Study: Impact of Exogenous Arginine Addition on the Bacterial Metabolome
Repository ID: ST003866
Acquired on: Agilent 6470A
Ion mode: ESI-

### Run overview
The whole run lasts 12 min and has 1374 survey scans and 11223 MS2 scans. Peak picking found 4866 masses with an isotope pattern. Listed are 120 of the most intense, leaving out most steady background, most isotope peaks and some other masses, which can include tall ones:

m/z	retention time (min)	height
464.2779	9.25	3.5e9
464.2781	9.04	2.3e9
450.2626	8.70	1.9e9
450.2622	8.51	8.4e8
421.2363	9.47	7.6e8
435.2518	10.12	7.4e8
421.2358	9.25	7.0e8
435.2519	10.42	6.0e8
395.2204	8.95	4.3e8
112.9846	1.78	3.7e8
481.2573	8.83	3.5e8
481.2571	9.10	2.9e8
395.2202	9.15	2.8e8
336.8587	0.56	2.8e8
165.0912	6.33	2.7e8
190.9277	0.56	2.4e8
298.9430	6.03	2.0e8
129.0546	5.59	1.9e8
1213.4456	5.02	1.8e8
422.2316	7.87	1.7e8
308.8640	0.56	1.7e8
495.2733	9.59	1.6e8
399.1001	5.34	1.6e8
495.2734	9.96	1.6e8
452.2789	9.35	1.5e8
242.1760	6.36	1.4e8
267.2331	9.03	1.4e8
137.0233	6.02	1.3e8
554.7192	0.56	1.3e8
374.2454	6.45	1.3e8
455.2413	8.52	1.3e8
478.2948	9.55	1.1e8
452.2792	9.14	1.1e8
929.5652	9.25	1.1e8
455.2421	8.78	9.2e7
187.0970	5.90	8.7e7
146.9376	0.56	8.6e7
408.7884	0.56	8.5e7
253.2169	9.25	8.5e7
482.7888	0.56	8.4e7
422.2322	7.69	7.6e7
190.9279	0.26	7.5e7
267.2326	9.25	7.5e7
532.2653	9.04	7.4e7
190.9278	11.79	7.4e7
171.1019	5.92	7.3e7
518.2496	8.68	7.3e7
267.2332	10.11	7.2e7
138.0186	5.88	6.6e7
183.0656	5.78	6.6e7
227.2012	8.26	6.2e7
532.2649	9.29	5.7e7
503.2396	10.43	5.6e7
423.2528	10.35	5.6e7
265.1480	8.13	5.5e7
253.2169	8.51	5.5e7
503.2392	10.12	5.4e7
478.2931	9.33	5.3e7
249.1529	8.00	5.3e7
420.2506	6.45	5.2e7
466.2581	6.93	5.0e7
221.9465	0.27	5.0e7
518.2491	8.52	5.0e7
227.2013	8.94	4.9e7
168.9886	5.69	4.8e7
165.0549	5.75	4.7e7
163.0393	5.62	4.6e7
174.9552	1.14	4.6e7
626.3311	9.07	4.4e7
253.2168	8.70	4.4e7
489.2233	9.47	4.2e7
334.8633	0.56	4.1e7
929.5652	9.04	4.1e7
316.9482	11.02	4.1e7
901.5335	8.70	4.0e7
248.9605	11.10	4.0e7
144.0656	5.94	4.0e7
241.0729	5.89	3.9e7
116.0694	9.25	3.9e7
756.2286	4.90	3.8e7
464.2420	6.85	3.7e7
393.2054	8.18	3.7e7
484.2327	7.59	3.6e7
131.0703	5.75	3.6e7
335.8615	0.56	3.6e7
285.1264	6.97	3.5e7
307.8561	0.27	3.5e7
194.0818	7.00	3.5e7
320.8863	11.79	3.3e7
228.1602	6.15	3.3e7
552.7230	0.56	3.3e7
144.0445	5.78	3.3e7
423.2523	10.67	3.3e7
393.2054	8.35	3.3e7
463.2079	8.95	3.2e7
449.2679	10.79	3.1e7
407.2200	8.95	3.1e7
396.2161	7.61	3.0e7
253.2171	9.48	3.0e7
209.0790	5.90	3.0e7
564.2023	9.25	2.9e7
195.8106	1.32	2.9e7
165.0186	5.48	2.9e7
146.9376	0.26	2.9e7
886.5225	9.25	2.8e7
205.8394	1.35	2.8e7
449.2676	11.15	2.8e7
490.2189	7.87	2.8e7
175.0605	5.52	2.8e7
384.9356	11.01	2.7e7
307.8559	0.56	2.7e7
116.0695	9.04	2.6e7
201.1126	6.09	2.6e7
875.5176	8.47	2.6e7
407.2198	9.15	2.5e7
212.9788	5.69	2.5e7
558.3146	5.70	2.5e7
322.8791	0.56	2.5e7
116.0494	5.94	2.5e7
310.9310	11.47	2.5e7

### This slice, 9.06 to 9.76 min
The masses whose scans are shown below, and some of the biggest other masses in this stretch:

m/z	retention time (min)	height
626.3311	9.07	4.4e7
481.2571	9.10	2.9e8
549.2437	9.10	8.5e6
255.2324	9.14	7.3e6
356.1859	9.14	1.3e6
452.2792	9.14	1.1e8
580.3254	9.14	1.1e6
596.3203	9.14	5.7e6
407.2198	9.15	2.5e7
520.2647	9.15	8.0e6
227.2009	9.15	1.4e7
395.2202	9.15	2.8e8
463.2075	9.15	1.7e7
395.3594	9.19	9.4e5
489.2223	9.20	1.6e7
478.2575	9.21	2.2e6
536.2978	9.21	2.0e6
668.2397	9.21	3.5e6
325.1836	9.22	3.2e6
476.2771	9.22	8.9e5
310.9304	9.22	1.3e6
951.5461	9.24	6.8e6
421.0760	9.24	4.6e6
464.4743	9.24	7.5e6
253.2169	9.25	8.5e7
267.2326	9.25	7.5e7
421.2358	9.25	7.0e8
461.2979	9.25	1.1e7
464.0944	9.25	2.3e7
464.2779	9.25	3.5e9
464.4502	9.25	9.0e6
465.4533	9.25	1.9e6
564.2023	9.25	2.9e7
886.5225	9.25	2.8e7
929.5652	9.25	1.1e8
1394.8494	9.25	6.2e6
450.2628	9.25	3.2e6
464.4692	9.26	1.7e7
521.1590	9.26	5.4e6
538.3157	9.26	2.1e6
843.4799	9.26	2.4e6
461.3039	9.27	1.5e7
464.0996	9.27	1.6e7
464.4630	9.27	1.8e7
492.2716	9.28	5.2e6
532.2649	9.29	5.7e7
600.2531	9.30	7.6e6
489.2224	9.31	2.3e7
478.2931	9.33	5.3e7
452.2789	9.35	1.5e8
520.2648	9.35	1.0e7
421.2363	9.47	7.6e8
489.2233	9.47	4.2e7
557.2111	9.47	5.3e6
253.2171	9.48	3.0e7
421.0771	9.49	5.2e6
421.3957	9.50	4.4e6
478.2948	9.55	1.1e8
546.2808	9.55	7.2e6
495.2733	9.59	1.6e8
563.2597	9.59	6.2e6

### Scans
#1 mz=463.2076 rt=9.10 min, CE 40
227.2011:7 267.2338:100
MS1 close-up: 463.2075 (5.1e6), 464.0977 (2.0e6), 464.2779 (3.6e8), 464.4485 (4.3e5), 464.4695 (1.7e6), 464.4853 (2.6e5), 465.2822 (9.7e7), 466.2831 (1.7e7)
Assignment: C19H37NaO9P-; most likely C18H37O7P as [M-H+HCOONa]-. No structure assigned. Estimated probability 0.92. Class: Glycerophospholipids. Another ion of the same compound would help confirm this.
Peak assignments:
227.2011 C14H27O2-
267.2338 C17H31O2- (C2H6NaO7P lost)

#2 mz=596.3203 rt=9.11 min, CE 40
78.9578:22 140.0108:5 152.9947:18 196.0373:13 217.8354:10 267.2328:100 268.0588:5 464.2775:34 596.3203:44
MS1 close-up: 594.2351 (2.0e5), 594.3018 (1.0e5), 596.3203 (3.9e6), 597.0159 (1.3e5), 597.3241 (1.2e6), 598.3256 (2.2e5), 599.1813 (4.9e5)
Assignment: C27H51NO11P-; most likely C27H52NO11P as [M-H]-. No structure assigned. Estimated probability 0.74. Class: Glycerophospholipids.
Peak assignments:
78.9578 O3P-
140.0108 C2H7NO4P-
152.9947 C3H6O5P-
267.2328 C17H31O2-
464.2775 C22H43NO7P- (C5H8O4 lost)
596.3203 C27H51NO11P- (precursor)

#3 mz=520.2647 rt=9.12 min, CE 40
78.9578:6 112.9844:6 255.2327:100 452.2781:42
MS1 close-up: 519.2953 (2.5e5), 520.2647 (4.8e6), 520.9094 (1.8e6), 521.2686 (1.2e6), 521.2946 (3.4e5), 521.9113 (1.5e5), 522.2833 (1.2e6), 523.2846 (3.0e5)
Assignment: Likely the lipid LPE 16:0 (C21H44NO7P, [M-H+HCOONa]-). Another ion of the same compound would help confirm this. Estimated probability 0.72.
Peak assignments:
78.9578 O3P-
112.9844 C2H2NaO4-
255.2327 C16H31O2-

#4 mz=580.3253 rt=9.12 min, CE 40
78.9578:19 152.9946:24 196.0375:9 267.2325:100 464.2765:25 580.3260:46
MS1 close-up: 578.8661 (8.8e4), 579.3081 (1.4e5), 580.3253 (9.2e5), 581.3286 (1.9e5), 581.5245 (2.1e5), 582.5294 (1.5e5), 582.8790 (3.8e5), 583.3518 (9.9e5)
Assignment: Best ion formula, uncertain: C27H51NO10P-. Estimated probability 0.78.
Peak assignments:
78.9578 O3P-
152.9946 C3H6O5P-
267.2325 C17H31O2-
464.2765 C22H43NO7P- (C5H8O3 lost)
580.3260 C27H51NO10P- (precursor)

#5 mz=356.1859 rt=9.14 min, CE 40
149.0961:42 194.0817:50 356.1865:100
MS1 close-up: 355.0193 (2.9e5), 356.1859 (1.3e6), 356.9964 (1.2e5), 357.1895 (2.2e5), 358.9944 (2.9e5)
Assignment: C21H26NO4-; most likely C21H27NO4 as [M-H]-. No structure assigned. Estimated probability 0.93. Class: Benzene and substituted derivatives. A better scan would help confirm this.
Peak assignments:
149.0961 C10H13O-
194.0817 C10H12NO3- (C11H14O lost)
356.1865 C21H26NO4- (precursor)

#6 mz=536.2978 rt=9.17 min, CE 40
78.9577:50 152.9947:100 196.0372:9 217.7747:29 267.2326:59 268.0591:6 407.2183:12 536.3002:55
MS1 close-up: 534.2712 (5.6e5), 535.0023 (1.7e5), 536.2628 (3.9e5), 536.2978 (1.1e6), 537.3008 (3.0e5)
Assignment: Likely the lipid LPS 19:1 (C25H48NO9P, [M-H]-). Estimated probability 0.87.
Peak assignments:
78.9577 O3P-
152.9947 C3H6O5P-
267.2326 C17H31O2-
407.2183 C19H36O7P- (C6H11NO2 lost)
536.3002 C25H47NO9P- (precursor)

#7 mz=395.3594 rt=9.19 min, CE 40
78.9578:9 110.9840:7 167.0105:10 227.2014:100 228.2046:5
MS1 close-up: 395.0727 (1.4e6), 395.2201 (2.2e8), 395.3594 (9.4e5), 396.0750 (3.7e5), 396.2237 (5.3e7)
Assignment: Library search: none. Formula candidates: C24H47N2O2- 0.14. The spectrum may be mixed.

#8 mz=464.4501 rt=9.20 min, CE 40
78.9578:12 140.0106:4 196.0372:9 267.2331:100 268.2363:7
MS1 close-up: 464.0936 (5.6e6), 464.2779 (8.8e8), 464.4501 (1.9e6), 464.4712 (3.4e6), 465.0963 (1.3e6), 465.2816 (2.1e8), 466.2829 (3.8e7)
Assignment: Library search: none. Formula candidates: C30H58NO2- 0.43. The spectrum may be mixed.

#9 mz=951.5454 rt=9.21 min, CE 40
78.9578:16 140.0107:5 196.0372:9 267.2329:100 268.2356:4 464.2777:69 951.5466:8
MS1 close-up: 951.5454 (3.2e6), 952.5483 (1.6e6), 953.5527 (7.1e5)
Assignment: Composition C44H86N2NaO14P2-; not identified further. Another ion of the same compound would help confirm this. Estimated probability 0.95.
Peak assignments:
78.9578 O3P-
951.5466 C44H86N2NaO14P2- (precursor)

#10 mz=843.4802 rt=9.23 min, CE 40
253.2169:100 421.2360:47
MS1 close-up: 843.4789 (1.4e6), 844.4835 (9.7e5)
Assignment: Best ion formula, uncertain: C40H77O14P2-. Another ion of the same compound would help confirm this. Estimated probability 0.68.
Peak assignments:
253.2169 C16H29O2-

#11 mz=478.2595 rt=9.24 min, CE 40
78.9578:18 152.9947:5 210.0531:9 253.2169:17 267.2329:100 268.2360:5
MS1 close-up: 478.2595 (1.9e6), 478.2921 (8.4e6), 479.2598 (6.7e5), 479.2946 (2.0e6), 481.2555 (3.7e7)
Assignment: C22H41NO8P-; most likely C22H42NO8P as [M-H]-. No structure assigned. A better scan would help confirm this. Estimated probability 0.75. The spectrum may be mixed.
Structure candidates for C22H42NO8P [M-H]-, most likely first:
CCCCCCC=CCCCCCCCC(=O)OCCCOP(=O)(O)OCC(N)C(=O)O 0.06
CCCCCCC=CCCCCCCCC(=O)OCC(O)COP(=O)(O)OCCNC=O (in silico) 0.03
CCCCCC=CCCCCCCCC(=O)NCCOP(=O)(O)OCC(O)COC(C)=O 0.03
CCCCC=CCCCCCCCC(=O)NCCOP(=O)(O)OCC(O)COC(=O)CC 0.03
other 0.85
Peak assignments:
78.9578 O3P-
152.9947 C3H6O5P-
253.2169 C16H29O2-
267.2329 C17H31O2-

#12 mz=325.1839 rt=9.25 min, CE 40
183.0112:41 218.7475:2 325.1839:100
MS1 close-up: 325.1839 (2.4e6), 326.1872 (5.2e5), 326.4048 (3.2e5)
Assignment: C18H29O3S-; most likely C18H30O3S as [M-H]-. No structure assigned. Estimated probability 1.00. Class: Benzene and substituted derivatives.
Structure candidates for C18H30O3S [M-H]-, most likely first:
4-dodecan-3-ylbenzenesulfonic acid, CCCCCCCCCC(CC)c1ccc(S(=O)(=O)O)cc1 0.17
4-dodecan-6-ylbenzenesulfonic acid, CCCCCCC(CCCCC)c1ccc(S(=O)(=O)O)cc1 0.12
4-dodecan-2-ylbenzenesulfonic acid, CCCCCCCCCCC(C)c1ccc(S(=O)(=O)O)cc1 0.06
Dodecylbenzenesulfonic acid, CCCCCCCCCCCCc1ccc(S(=O)(=O)O)cc1 0.05
other 0.60
Peak assignments:
183.0112 C8H7O3S- (C10H22 lost)
325.1839 C18H29O3S- (precursor)

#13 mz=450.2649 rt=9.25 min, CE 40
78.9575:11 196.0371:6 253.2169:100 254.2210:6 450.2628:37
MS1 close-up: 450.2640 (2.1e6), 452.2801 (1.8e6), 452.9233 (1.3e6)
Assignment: A weak lead: LPE 16:1, C21H42NO7P, [M-H]-. Estimated probability 0.64.
Peak assignments:
78.9575 O3P-
253.2169 C16H29O2- (C5H12NO5P lost)
450.2628 C21H41NO7P- (precursor)

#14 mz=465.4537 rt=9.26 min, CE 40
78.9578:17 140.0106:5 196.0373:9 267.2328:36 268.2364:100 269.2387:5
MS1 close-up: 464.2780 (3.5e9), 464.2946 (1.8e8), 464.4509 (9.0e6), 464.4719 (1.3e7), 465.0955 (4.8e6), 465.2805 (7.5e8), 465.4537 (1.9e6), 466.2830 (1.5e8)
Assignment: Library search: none. Formula candidates: C28H57N4O- 0.66. The first would be C28H58N4O as [M-H]-. The spectrum may be mixed.

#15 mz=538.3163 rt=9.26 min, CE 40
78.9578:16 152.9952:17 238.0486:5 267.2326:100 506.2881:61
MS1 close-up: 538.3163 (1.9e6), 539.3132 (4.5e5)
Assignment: Best ion formula, uncertain: C25H49NO9P-. Another ion of the same compound would help confirm this. Estimated probability 0.80.
Peak assignments:
78.9578 O3P-
152.9952 C3H6O5P-
267.2326 C17H31O2-
506.2881 C24H45NO8P- (CH4O lost)

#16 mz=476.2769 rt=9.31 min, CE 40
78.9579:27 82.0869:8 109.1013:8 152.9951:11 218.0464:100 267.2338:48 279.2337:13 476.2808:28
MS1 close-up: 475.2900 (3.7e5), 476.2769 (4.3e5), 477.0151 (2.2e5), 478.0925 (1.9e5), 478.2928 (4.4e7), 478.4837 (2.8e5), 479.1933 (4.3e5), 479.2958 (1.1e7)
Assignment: Best ion formula, uncertain: C23H43NO7P-. Another ion of the same compound would help confirm this. Estimated probability 0.85.
Peak assignments:
78.9579 O3P-
109.1013 C8H13-
152.9951 C3H6O5P-
218.0464 C11H8NO4-
267.2338 C17H31O2-
279.2337 C18H31O2- (C5H12NO5P lost)

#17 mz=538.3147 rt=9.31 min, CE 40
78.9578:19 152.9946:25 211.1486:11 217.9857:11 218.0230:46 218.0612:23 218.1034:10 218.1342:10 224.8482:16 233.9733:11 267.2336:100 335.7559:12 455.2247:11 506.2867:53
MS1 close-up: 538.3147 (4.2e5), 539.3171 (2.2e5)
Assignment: Best ion formula, uncertain: C25H49NO9P-. Another ion of the same compound would help confirm this. Estimated probability 0.89.
Peak assignments:
78.9578 O3P-
152.9946 C3H6O5P-
211.1486 C16H19-
217.9857 C6H5NO6P-
218.0612 C15H8NO-
218.1034 C9H16NO5-
267.2336 C17H31O2-
506.2867 C24H45NO8P- (CH4O lost)

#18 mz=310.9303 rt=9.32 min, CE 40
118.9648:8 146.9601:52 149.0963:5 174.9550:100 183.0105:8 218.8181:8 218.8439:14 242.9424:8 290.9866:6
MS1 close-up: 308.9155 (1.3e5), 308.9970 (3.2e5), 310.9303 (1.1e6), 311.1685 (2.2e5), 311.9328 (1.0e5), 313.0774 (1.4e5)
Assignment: Reads as inorganic or metal-containing ion. Estimated probability 0.80.

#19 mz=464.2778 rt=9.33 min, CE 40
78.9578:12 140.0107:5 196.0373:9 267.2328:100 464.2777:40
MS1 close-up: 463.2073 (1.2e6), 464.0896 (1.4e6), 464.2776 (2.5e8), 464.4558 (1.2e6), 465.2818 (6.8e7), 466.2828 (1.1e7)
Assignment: [M-H]- of LPE 17:1, C22H44NO7P (rule-based lipid annotation).
Peak assignments:
78.9578 O3P-
140.0107 C2H7NO4P-
267.2328 C17H31O2- (C5H12NO5P lost)
464.2777 C22H43NO7P- (precursor)

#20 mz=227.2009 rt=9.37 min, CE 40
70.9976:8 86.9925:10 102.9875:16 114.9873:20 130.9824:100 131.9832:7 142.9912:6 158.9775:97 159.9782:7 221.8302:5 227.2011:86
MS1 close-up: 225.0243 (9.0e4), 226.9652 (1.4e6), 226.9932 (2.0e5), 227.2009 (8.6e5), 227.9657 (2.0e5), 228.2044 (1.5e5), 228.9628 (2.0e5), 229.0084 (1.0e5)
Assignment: Best ion formula, uncertain: C14H27O2-. A better scan would help confirm this. Much of the strong signal is not assigned to this ion. The spectrum may be mixed.

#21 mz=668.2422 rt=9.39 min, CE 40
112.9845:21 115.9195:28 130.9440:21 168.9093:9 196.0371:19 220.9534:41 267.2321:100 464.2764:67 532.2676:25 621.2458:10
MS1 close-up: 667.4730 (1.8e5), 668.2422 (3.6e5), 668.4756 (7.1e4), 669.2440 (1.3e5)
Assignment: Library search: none. Formula candidates: C38H39FN3O3S2- 0.37.

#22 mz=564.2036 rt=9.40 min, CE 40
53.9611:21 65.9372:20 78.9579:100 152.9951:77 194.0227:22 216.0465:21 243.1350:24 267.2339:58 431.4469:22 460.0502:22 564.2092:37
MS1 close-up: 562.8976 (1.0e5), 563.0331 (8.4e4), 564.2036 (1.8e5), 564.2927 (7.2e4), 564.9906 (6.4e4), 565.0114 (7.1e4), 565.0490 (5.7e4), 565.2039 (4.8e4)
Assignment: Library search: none. Formula candidates: C20H39NO15P- 0.42; C27H35NO10P- 0.13.

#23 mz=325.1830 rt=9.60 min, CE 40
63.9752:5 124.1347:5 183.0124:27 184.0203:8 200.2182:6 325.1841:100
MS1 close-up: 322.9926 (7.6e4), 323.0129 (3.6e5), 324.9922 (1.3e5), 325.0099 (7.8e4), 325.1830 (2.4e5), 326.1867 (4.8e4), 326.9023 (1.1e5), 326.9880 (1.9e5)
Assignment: C18H29O3S-; most likely C18H30O3S as [M-H]-. No structure assigned. A better scan would help confirm this. Estimated probability 0.93.
Structure candidates for C18H30O3S [M-H]-, most likely first:
4-dodecan-3-ylbenzenesulfonic acid, CCCCCCCCCC(CC)c1ccc(S(=O)(=O)O)cc1 0.16
4-dodecan-6-ylbenzenesulfonic acid, CCCCCCC(CCCCC)c1ccc(S(=O)(=O)O)cc1 0.11
4-dodecan-2-ylbenzenesulfonic acid, CCCCCCCCCCC(C)c1ccc(S(=O)(=O)O)cc1 0.06
Dodecylbenzenesulfonic acid, CCCCCCCCCCCCc1ccc(S(=O)(=O)O)cc1 0.05
other 0.62
Peak assignments:
183.0124 C8H7O3S- (C10H22 lost)
325.1841 C18H29O3S- (precursor)

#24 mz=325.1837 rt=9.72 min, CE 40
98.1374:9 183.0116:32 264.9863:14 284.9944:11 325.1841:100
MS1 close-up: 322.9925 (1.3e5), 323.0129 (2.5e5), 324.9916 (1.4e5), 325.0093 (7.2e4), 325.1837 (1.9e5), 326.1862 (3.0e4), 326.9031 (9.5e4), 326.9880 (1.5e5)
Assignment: Composition C18H29O3S-; not identified further. A better scan would help confirm this. The spectrum may be mixed.

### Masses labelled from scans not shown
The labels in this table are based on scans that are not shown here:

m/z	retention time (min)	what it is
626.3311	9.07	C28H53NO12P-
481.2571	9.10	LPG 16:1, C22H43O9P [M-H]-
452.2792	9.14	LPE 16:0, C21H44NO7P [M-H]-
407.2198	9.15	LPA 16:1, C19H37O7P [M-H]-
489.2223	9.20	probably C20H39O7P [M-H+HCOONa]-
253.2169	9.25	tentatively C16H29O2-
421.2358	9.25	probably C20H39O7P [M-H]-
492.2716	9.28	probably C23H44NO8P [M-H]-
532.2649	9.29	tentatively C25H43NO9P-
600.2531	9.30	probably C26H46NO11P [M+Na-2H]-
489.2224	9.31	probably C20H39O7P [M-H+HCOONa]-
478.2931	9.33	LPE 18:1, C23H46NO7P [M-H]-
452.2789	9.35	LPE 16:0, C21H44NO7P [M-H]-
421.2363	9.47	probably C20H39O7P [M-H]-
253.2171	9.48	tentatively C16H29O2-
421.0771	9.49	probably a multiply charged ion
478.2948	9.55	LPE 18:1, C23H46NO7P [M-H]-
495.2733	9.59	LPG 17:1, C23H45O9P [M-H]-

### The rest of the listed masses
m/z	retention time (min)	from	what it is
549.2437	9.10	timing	probably [M-H+HCOONa]- of the molecule that gives 481.2571 (LPG 16:1)
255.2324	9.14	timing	probably an in-source fragment of the molecule that gives 520.2647 (likely LPE 16:0)
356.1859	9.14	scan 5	probably C21H27NO4 [M-H]-
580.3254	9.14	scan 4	tentatively C27H51NO10P-
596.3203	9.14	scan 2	probably C27H52NO11P [M-H]-
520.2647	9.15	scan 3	likely LPE 16:0, C21H44NO7P [M-H+HCOONa]-
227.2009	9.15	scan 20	tentatively C14H27O2- (the spectrum may be mixed)
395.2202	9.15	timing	probably [M-H]- of the molecule that gives 463.2075 (C18H37O7P)
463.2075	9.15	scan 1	probably C18H37O7P [M-H+HCOONa]-
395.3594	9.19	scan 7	unknown
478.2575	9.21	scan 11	probably C22H42NO8P [M-H]- (the spectrum may be mixed)
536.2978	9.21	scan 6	likely LPS 19:1, C25H48NO9P [M-H]-
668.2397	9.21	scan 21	unknown
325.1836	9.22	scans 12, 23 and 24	probably C18H30O3S [M-H]-
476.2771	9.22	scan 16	tentatively C23H43NO7P-
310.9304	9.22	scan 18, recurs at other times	probably an inorganic or metal-containing ion (perhaps background, or a peak's tail)
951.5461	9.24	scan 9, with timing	probably [2M+Na-2H]- of the molecule that gives 464.2779 (LPE 17:1)
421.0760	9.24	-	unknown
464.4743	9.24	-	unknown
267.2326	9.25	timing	probably an in-source fragment of the molecule that gives 464.2779 (LPE 17:1)
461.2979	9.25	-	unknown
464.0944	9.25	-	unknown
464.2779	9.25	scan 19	LPE 17:1, C22H44NO7P [M-H]-
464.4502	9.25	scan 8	unknown
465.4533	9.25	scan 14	unknown
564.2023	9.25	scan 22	unknown
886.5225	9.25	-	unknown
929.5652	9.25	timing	probably [2M-H]- of the molecule that gives 464.2779 (LPE 17:1)
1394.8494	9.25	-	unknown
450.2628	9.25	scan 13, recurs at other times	tentatively LPE 16:1, C21H42NO7P [M-H]- (perhaps background, or a peak's tail)
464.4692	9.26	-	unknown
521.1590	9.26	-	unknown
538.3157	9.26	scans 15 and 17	tentatively C25H49NO9P-
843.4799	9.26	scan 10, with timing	probably [2M-H]- of the molecule that gives 421.2358 (C20H39O7P)
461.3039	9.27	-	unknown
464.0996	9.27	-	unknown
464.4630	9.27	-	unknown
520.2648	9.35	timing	probably [M-H+HCOONa]- of the molecule that gives 452.2789 (LPE 16:0)
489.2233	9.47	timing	probably [M-H+HCOONa]- of the molecule that gives 421.2363 (C20H39O7P)
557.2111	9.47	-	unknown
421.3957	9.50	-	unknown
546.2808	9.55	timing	probably [M-H+HCOONa]- of the molecule that gives 478.2948 (LPE 18:1)
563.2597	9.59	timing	probably [M-H+HCOONa]- of the molecule that gives 495.2733 (LPG 17:1)

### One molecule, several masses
- At 9.10 min, 2 masses probably come from one molecule, LPG 16:1 (C22H43O9P): 481.2571 [M-H]- and 549.2437 [M-H+HCOONa]-.
- At 9.15 min, 2 masses probably come from one molecule, likely LPE 16:0 (C21H44NO7P): 520.2647 [M-H+HCOONa]- and 255.2324 fragment.
- At 9.15 min, 2 masses probably come from one molecule, C18H37O7P: 463.2075 [M-H+HCOONa]- and 395.2202 [M-H]-.
- At 9.25 min, 4 masses probably come from one molecule, LPE 17:1 (C22H44NO7P): 464.2779 [M-H]-, 929.5652 [2M-H]-, 951.5461 [2M+Na-2H]- and 267.2326 fragment.
- At 9.25 min, 2 masses probably come from one molecule, C20H39O7P: 421.2358 [M-H]- and 843.4799 [2M-H]-.
- At 9.35 min, 2 masses probably come from one molecule, LPE 16:0 (C21H44NO7P): 452.2789 [M-H]- and 520.2648 [M-H+HCOONa]-.
- At 9.47 min, 2 masses probably come from one molecule, C20H39O7P: 421.2363 [M-H]- and 489.2233 [M-H+HCOONa]-.
- At 9.55 min, 2 masses probably come from one molecule, LPE 18:1 (C23H46NO7P): 478.2948 [M-H]- and 546.2808 [M-H+HCOONa]-.
- At 9.59 min, 2 masses probably come from one molecule, LPG 17:1 (C23H45O9P): 495.2733 [M-H]- and 563.2597 [M-H+HCOONa]-.